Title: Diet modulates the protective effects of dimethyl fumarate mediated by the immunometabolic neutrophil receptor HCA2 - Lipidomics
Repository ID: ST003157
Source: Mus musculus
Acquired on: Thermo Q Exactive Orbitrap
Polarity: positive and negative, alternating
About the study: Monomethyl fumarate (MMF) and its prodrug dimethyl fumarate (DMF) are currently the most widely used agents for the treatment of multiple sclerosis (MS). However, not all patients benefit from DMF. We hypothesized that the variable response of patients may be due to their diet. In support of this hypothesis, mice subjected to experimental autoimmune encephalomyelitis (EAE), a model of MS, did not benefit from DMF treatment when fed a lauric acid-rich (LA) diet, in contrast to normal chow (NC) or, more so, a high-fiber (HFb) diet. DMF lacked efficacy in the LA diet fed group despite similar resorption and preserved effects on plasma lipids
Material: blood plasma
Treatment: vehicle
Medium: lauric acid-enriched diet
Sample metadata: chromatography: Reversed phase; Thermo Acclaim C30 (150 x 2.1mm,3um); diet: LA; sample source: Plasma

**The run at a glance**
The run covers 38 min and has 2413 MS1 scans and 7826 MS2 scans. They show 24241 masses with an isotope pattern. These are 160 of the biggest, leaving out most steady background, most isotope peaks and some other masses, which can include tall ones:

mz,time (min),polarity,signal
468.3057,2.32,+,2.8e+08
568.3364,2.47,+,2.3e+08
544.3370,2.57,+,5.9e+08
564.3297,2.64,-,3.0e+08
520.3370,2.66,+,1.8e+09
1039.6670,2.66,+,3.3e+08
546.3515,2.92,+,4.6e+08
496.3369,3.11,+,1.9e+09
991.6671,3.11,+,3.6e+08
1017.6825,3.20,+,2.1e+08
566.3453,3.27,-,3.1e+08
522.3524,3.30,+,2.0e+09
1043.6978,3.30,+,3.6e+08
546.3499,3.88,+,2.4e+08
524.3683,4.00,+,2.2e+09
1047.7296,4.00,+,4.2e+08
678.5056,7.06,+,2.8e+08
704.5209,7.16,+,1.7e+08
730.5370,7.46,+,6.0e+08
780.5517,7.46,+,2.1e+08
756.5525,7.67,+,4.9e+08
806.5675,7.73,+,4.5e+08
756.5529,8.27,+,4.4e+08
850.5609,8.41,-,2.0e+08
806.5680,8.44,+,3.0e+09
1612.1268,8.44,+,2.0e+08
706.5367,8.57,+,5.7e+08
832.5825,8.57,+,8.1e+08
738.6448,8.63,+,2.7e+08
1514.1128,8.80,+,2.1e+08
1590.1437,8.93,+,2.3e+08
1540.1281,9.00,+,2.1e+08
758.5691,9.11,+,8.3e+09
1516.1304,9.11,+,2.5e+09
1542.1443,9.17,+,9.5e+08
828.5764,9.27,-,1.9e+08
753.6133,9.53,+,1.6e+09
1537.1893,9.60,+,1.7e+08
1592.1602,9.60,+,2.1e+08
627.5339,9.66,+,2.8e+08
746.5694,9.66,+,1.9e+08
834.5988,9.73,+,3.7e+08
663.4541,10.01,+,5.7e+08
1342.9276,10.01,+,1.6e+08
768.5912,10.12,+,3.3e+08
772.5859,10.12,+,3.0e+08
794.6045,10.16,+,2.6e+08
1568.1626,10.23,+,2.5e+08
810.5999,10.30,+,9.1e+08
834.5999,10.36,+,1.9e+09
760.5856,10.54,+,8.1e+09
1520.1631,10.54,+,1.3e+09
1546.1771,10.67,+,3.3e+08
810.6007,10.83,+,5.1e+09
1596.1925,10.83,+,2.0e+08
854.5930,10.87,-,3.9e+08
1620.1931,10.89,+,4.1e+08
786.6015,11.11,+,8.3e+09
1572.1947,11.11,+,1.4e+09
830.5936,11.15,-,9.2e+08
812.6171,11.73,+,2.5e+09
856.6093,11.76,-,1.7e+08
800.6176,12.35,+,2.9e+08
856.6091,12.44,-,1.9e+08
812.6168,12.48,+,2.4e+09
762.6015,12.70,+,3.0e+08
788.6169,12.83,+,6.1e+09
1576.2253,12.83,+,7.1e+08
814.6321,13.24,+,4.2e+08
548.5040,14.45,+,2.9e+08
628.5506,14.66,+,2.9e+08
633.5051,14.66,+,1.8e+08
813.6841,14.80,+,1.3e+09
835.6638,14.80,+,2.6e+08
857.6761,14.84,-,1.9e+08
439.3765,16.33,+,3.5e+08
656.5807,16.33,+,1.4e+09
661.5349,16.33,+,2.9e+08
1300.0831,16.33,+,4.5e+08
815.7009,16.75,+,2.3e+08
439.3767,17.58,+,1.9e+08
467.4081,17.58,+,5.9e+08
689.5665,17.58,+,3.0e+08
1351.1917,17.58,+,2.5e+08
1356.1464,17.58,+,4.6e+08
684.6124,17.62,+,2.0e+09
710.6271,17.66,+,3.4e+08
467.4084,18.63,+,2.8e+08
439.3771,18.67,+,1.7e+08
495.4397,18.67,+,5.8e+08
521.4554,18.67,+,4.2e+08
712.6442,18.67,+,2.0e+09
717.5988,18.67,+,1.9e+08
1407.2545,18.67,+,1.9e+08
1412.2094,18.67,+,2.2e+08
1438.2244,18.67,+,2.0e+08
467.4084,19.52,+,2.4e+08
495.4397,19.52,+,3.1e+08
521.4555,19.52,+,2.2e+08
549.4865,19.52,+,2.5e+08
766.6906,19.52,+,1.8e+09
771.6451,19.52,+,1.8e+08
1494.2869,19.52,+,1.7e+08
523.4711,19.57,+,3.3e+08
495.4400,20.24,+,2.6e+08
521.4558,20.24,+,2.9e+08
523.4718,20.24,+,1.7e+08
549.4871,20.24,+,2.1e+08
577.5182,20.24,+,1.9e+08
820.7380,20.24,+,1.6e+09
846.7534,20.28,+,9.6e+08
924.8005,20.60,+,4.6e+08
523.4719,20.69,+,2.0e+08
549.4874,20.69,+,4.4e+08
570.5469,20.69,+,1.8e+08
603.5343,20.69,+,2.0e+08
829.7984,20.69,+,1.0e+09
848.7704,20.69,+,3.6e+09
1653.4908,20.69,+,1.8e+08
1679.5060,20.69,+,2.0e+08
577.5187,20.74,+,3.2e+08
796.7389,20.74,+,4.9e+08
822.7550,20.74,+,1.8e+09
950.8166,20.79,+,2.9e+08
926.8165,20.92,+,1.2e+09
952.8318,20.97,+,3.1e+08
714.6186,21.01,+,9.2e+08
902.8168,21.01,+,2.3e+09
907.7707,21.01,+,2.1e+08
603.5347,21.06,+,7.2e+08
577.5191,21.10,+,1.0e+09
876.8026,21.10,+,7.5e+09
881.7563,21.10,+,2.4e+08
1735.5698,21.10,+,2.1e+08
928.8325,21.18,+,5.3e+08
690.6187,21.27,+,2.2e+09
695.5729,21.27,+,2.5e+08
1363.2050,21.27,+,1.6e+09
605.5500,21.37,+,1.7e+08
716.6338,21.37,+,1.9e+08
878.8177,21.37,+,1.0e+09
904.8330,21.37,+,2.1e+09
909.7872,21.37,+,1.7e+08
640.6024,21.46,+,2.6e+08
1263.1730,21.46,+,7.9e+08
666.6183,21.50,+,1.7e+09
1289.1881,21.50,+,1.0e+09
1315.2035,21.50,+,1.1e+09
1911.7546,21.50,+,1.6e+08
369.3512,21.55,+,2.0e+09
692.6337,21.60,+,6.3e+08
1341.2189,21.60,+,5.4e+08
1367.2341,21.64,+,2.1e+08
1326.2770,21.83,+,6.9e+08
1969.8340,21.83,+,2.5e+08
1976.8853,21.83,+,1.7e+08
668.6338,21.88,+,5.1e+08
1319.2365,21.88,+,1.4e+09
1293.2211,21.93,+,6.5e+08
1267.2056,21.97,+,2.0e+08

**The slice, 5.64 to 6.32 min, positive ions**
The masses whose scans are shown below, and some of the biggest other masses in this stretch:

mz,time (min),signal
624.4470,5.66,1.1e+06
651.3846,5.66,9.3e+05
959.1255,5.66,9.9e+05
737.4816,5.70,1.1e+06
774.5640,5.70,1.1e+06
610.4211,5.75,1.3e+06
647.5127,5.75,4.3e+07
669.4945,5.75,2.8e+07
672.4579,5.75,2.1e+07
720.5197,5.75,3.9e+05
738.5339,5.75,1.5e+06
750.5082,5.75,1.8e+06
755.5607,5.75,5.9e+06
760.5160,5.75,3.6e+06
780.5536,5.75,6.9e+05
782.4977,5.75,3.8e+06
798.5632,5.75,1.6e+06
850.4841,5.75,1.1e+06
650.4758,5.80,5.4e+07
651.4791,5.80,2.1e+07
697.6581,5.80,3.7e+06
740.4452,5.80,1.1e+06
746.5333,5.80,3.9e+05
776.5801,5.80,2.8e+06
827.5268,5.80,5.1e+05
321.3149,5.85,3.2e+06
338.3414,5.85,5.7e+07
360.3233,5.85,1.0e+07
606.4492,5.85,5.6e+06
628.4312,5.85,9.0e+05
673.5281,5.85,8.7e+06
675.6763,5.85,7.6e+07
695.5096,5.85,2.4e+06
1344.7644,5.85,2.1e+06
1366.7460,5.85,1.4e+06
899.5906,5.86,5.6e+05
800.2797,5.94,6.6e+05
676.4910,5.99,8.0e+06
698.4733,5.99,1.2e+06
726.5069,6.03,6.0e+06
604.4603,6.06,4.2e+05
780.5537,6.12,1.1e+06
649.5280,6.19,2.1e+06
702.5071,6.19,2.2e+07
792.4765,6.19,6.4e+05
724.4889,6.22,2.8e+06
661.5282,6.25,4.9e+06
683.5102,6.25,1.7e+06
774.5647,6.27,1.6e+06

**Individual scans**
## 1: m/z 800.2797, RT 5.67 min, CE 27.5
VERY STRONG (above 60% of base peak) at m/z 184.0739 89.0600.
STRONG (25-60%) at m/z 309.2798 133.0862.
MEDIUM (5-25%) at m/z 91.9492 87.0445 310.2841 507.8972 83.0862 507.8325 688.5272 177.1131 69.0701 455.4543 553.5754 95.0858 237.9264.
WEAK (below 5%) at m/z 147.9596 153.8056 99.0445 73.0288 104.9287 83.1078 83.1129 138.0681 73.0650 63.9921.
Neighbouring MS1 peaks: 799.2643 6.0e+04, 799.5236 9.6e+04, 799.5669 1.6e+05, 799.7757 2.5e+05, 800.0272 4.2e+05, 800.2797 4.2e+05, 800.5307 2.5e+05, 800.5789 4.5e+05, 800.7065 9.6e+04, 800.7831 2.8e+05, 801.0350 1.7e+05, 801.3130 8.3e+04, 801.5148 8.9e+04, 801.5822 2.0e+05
Small ions: 95.0858 C7H11+, 89.0600 C4H9O2+, 87.0445 C4H7O2+, 83.0862 C6H11+, 69.0701 C5H9+. Possible markers: 89.0600 (polyethylene glycol unit). The spectrum may be mixed.

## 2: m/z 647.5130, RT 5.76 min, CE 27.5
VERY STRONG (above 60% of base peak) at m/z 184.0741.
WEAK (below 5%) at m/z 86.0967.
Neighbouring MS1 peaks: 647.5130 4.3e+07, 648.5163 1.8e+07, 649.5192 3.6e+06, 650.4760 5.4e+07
Ion C35H72N2O6P+, likely [M+H]+ of C35H71N2O6P; structure open.
Peak assignments:
184.0741 C5H15NO4P+

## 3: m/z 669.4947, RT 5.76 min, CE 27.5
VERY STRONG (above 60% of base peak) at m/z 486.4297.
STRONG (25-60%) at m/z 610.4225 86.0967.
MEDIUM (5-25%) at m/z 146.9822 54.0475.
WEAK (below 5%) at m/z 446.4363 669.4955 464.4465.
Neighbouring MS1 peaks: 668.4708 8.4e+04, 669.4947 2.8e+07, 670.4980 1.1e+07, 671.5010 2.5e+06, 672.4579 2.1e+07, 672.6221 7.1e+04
Appears at about the same time as scan 2, and together they fit one molecule, C35H71N2O6P, as [M+H]+ there and [M+Na]+ here. Tentatively the lipid SM 30:1;O2 (C35H71N2O6P, [M+Na]+).
Peak assignments:
86.0967 C5H12N+
146.9822 C2H5NaO4P+
610.4225 C32H62NNaO6P+ (C3H9N lost)
669.4955 C35H71N2NaO6P+ (precursor)

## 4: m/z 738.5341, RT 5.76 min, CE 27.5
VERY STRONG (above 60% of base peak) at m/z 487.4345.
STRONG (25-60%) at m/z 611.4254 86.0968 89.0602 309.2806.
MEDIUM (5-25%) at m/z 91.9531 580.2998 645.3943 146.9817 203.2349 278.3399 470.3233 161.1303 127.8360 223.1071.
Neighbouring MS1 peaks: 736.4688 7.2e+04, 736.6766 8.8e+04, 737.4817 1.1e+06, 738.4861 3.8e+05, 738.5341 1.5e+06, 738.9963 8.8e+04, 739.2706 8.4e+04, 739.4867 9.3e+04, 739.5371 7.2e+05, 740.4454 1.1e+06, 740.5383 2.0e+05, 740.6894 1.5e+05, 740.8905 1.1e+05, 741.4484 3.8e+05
Small ions: 89.0602 C4H9O2+, 86.0968 C5H12N+. Possible markers: 89.0602 (polyethylene glycol unit), 86.0968 (leucine or isoleucine immonium).

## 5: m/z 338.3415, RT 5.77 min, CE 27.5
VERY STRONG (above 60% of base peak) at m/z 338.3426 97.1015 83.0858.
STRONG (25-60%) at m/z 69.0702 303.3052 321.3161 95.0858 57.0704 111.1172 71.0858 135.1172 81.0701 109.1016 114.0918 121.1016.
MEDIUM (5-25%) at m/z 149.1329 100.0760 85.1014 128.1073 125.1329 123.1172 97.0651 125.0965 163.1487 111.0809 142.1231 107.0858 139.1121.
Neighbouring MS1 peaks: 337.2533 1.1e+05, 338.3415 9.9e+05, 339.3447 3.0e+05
FA 22:1 amide, C22H43NO, [M+H]+ (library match).
Peak assignments:
57.0704 C4H9+
69.0702 C5H9+
71.0858 C5H11+
81.0701 C6H9+
83.0858 C6H11+
85.1014 C6H13+
95.0858 C7H11+
97.0651 C6H9O+
97.1015 C7H13+
100.0760 C5H10NO+
107.0858 C8H11+
109.1016 C8H13+
111.0809 C7H11O+
111.1172 C8H15+
114.0918 C6H12NO+
121.1016 C9H13+
123.1172 C9H15+
125.0965 C8H13O+
125.1329 C9H17+
128.1073 C7H14NO+
135.1172 C10H15+
139.1121 C9H15O+
142.1231 C8H16NO+
149.1329 C11H17+
163.1487 C12H19+
303.3052 C22H39+ (H2O + NH3 lost)
321.3161 C22H41O+ (NH3 lost)
338.3426 C22H44NO+ (precursor)

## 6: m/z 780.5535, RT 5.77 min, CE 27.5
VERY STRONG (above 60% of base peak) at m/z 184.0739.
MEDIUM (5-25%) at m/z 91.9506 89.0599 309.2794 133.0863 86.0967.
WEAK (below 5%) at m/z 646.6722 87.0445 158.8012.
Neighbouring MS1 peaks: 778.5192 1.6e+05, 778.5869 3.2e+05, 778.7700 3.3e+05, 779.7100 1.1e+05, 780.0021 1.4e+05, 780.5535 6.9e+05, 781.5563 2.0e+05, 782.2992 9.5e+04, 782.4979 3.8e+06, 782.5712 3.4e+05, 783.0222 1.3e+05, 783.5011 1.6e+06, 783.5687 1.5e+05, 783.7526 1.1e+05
Best ion formula, uncertain: C42H80NNaO8P+.
Peak assignments:
86.0967 C5H12N+

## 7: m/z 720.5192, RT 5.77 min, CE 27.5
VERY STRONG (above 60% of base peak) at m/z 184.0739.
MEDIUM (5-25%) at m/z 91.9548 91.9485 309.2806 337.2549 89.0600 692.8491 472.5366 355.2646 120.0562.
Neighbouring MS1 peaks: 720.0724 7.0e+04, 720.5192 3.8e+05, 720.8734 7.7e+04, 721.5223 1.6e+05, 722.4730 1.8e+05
Formula candidates: C45H70NO6+, score 0.11. Small ions: 89.0600 C4H9O2+.

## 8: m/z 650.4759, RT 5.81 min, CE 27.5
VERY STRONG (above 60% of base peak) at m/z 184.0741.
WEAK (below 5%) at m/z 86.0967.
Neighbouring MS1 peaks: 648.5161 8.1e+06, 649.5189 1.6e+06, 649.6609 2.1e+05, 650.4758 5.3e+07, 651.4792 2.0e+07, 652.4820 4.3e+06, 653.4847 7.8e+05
The ion is C34H69NO8P+.
Peak assignments:
184.0741 C5H15NO4P+

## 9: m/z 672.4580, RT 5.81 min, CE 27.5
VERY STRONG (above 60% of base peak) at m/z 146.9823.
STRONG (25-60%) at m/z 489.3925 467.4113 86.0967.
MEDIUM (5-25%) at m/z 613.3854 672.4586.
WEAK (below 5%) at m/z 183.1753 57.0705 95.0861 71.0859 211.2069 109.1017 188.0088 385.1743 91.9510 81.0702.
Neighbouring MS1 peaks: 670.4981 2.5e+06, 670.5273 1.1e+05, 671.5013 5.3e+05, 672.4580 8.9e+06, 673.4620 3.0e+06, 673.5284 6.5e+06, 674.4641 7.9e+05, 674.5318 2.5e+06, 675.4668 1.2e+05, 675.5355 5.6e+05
[M+Na]+ of PC 26:0, C34H68NO8P.
Peak assignments:
86.0967 C5H12N+
146.9823 C2H5NaO4P+
183.1753 C12H23O+
613.3854 C31H59NaO8P+ (C3H9N lost)
672.4586 C34H68NNaO8P+ (precursor)

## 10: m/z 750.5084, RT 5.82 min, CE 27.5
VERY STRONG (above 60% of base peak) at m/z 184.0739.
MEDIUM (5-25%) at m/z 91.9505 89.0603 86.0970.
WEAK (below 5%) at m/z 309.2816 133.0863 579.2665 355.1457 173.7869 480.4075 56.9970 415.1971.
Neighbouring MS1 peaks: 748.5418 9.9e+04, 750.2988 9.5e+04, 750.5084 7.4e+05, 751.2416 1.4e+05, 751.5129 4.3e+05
phosphatidylcholine; PC 34:6; C42H72NO8P; [M+H]+.
Peak assignments:
86.0970 C5H12N+
184.0739 C5H15NO4P+
309.2816 C20H37O2+

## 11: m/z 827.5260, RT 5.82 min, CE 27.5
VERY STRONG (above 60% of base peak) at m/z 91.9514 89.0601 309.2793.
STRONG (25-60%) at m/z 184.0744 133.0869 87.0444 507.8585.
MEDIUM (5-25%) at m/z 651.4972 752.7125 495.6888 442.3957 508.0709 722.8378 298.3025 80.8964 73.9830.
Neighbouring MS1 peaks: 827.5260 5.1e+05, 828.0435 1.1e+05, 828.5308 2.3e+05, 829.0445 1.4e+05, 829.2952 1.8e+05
Mass differences fit C6H8O6 to 651.4972. Small ions: 89.0601 C4H9O2+, 87.0444 C4H7O2+. Possible markers: 89.0601 (polyethylene glycol unit).

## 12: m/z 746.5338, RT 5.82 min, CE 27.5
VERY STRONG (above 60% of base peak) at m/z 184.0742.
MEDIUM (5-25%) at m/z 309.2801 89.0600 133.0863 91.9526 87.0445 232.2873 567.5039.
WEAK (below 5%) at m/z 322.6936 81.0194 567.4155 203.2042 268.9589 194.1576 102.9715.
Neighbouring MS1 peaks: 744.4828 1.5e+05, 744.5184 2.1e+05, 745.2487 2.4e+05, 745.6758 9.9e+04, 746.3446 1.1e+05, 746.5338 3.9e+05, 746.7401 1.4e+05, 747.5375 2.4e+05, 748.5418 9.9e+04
Tentatively the lipid PS O-34:2 (C40H76NO9P, [M+H]+).
Peak assignments:
87.0445 C4H7O2+
184.0742 C5H15NO4P+
309.2801 C20H37O2+

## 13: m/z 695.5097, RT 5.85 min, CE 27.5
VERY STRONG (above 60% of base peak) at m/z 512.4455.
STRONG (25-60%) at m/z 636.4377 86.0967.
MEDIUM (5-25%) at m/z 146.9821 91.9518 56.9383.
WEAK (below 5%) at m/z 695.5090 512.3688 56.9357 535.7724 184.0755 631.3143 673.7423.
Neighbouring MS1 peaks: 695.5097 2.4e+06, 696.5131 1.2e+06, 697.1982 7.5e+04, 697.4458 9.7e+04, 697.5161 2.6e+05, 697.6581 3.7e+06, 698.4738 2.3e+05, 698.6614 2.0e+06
Ion C37H73N2NaO6P+, likely [M+Na]+ of C37H73N2O6P; structure open. Likely class: Sphingolipids.
Peak assignments:
86.0967 C5H12N+
146.9821 C2H5NaO4P+
636.4377 C34H64NNaO6P+ (C3H9N lost)
695.5090 C37H73N2NaO6P+ (precursor)

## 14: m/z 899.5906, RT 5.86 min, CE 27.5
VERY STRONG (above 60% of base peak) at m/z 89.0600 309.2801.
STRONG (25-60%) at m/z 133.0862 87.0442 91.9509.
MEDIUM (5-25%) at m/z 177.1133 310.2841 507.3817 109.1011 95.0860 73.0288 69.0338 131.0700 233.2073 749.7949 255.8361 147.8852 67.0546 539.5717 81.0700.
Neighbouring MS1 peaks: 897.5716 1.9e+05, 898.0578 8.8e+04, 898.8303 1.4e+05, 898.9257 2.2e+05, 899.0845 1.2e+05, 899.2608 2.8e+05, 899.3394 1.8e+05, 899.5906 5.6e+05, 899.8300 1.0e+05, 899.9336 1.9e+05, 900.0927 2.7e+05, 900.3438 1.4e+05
Small ions: 95.0860 C7H11+, 89.0600 C4H9O2+, 87.0442 C4H7O2+, 81.0700 C6H9+, 73.0288 C3H5O2+, 67.0546 C5H7+. Possible markers: 89.0600 (polyethylene glycol unit). The spectrum may be mixed.

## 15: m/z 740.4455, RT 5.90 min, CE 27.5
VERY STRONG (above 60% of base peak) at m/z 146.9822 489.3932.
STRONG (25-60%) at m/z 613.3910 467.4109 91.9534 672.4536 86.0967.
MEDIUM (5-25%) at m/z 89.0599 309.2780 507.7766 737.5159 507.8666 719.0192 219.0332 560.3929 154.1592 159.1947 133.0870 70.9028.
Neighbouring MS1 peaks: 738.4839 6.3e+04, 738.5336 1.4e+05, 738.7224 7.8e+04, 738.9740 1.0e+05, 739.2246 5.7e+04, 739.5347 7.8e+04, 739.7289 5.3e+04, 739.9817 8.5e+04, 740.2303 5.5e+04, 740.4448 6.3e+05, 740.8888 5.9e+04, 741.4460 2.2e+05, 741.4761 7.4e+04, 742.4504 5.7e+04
Small ions: 154.1592 C10H20N+, 89.0599 C4H9O2+, 86.0967 C5H12N+. Possible markers: 89.0599 (polyethylene glycol unit), 86.0967 (leucine or isoleucine immonium).

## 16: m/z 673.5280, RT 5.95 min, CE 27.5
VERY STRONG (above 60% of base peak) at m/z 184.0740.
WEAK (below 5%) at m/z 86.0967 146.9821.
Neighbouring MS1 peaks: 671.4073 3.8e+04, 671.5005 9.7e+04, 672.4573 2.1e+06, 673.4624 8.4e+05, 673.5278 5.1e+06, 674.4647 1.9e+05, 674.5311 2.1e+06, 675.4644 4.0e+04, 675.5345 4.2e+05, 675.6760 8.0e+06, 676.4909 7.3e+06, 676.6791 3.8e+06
Elutes with scan 13, and together they fit one molecule, C37H73N2O6P, as [M+Na]+ there and [M+H]+ here. So this ion is probably C37H74N2O6P+.
Peak assignments:
86.0967 C5H12N+
184.0740 C5H15NO4P+

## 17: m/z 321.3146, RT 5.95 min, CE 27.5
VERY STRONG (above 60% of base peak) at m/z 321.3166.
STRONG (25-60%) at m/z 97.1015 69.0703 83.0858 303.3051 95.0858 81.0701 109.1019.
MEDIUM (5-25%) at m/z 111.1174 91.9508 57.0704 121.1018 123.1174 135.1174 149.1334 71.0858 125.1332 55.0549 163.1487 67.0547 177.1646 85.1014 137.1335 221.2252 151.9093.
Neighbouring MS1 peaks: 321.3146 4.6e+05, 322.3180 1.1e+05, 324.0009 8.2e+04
Elutes with scan 5, and together they fit one molecule, C22H43NO, as [M+H]+ there and [M+H-NH3]+ here. That would make the ion C22H41O+.
Peak assignments:
55.0549 C4H7+
57.0704 C4H9+
67.0547 C5H7+
69.0703 C5H9+
71.0858 C5H11+
81.0701 C6H9+
83.0858 C6H11+
85.1014 C6H13+
95.0858 C7H11+
97.1015 C7H13+
109.1019 C8H13+
111.1174 C8H15+
121.1018 C9H13+
123.1174 C9H15+
125.1332 C9H17+
135.1174 C10H15+
137.1335 C10H17+
149.1334 C11H17+
163.1487 C12H19+
177.1646 C13H21+
221.2252 C16H29+
303.3051 C22H39+ (H2O lost)
321.3166 C22H41O+ (precursor)

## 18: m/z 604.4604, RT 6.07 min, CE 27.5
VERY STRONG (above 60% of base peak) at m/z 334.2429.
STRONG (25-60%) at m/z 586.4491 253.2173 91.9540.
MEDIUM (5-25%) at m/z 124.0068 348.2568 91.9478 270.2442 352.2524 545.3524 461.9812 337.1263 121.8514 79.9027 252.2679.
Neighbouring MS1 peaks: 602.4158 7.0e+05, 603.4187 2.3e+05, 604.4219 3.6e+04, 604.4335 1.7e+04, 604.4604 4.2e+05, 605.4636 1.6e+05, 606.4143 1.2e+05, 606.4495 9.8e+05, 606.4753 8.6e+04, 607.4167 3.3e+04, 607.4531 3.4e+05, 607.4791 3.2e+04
Ion C33H66NO6S+, likely [M+H]+ of C33H65NO6S; structure open.
Peak assignments:
124.0068 C2H6NO3S+
252.2679 C17H34N+
253.2173 C16H29O2+
270.2442 C16H32NO2+
334.2429 C17H36NO3S+
348.2568 C18H38NO3S+
352.2524 C17H38NO4S+
586.4491 C33H64NO5S+ (H2O lost)

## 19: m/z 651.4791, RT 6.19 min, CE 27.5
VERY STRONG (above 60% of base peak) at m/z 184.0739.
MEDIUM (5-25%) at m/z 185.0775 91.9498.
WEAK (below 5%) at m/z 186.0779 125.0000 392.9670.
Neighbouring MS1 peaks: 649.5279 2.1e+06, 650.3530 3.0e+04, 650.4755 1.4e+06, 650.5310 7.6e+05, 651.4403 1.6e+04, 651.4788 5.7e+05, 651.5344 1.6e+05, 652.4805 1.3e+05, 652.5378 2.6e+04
[M+H]+ of PC 26:0, C34H68NO8P. The selected precursor is its M+1 isotope peak.

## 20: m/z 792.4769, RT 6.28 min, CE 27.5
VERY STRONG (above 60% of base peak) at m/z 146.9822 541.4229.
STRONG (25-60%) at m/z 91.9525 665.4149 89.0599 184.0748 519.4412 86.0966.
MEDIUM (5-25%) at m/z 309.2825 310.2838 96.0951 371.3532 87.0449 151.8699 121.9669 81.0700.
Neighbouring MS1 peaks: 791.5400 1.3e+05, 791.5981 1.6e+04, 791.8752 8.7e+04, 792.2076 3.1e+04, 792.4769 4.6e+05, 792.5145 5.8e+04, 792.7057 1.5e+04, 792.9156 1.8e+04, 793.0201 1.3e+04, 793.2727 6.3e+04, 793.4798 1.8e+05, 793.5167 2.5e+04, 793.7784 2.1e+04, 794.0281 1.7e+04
Small ions: 89.0599 C4H9O2+, 87.0449 C4H7O2+, 86.0966 C5H12N+, 81.0700 C6H9+. Possible markers: 89.0599 (polyethylene glycol unit).

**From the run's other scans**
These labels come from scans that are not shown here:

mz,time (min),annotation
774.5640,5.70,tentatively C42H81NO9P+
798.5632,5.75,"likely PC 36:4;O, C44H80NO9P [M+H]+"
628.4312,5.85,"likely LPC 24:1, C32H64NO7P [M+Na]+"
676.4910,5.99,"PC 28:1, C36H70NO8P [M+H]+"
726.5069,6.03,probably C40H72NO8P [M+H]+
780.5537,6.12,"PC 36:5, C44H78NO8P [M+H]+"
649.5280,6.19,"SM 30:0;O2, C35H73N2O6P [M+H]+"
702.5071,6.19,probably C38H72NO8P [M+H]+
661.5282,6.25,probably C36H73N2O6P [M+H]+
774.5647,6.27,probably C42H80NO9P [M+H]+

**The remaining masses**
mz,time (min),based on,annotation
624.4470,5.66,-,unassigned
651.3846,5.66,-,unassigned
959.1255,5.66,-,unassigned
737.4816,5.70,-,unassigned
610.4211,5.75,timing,probably an in-source fragment of the molecule that gives 669.4945 (tentatively SM 30:1;O2)
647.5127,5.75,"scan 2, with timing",probably [M+H]+ of the molecule that gives 669.4945 (tentatively SM 30:1;O2)
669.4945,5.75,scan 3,"tentatively SM 30:1;O2, C35H71N2O6P [M+Na]+"
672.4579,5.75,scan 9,"PC 26:0, C34H68NO8P [M+Na]+"
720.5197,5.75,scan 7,unassigned
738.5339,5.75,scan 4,unassigned
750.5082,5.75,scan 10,"PC 34:6, C42H72NO8P [M+H]+"
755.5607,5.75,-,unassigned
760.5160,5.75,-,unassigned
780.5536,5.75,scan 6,tentatively C42H80NNaO8P+
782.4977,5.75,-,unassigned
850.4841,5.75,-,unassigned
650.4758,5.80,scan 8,C34H69NO8P+
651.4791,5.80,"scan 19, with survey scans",probably an isotope peak of 650.4758
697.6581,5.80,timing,"probably [2M+Na]+ of the molecule that gives 338.3414 (putatively FA 22:1 amide), usually a lab contaminant"
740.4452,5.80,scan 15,unassigned
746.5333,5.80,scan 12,"tentatively PS O-34:2, C40H76NO9P [M+H]+"
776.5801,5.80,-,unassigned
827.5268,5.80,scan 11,unassigned
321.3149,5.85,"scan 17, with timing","probably [M+H-NH3]+ of the molecule that gives 338.3414 (putatively FA 22:1 amide), usually a lab contaminant"
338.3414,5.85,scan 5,"putatively FA 22:1 amide, C22H43NO [M+H]+, usually a lab contaminant"
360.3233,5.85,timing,"probably [M+Na]+ of the molecule that gives 338.3414 (putatively FA 22:1 amide), usually a lab contaminant"
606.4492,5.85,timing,probably [M+H]+ of the molecule that gives 628.4312 (likely LPC 24:1)
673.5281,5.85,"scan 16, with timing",probably [M+H]+ of the molecule that gives 695.5096 (C37H73N2O6P)
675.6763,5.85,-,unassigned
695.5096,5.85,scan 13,probably C37H73N2O6P [M+Na]+
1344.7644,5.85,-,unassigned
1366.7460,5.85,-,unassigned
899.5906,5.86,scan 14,unassigned
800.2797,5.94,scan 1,unassigned
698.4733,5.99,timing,probably [M+Na]+ of the molecule that gives 676.4910 (PC 28:1)
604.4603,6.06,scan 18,probably C33H65NO6S [M+H]+
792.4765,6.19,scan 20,unassigned
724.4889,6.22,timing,probably [M+Na]+ of the molecule that gives 702.5071 (C38H72NO8P)
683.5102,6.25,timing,probably [M+Na]+ of the molecule that gives 661.5282 (C36H73N2O6P)

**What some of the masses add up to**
- At 5.75 min, 3 masses probably come from one molecule, tentatively SM 30:1;O2 (C35H71N2O6P): 669.4945 [M+Na]+, 647.5127 [M+H]+ and 610.4211 fragment.
- At 5.85 min, 4 masses probably come from one molecule, putatively FA 22:1 amide (C22H43NO), usually a lab contaminant: 338.3414 [M+H]+, 360.3233 [M+Na]+, 697.6581 [2M+Na]+ and 321.3149 [M+H-NH3]+.
- At 5.85 min, 2 masses probably come from one molecule, likely LPC 24:1 (C32H64NO7P): 628.4312 [M+Na]+ and 606.4492 [M+H]+.
- At 5.85 min, 2 masses probably come from one molecule, C37H73N2O6P: 695.5096 [M+Na]+ and 673.5281 [M+H]+.
- At 5.99 min, 2 masses probably come from one molecule, PC 28:1 (C36H70NO8P): 676.4910 [M+H]+ and 698.4733 [M+Na]+.
- At 6.19 min, 2 masses probably come from one molecule, C38H72NO8P: 702.5071 [M+H]+ and 724.4889 [M+Na]+.
- At 6.25 min, 2 masses probably come from one molecule, C36H73N2O6P: 661.5282 [M+H]+ and 683.5102 [M+Na]+.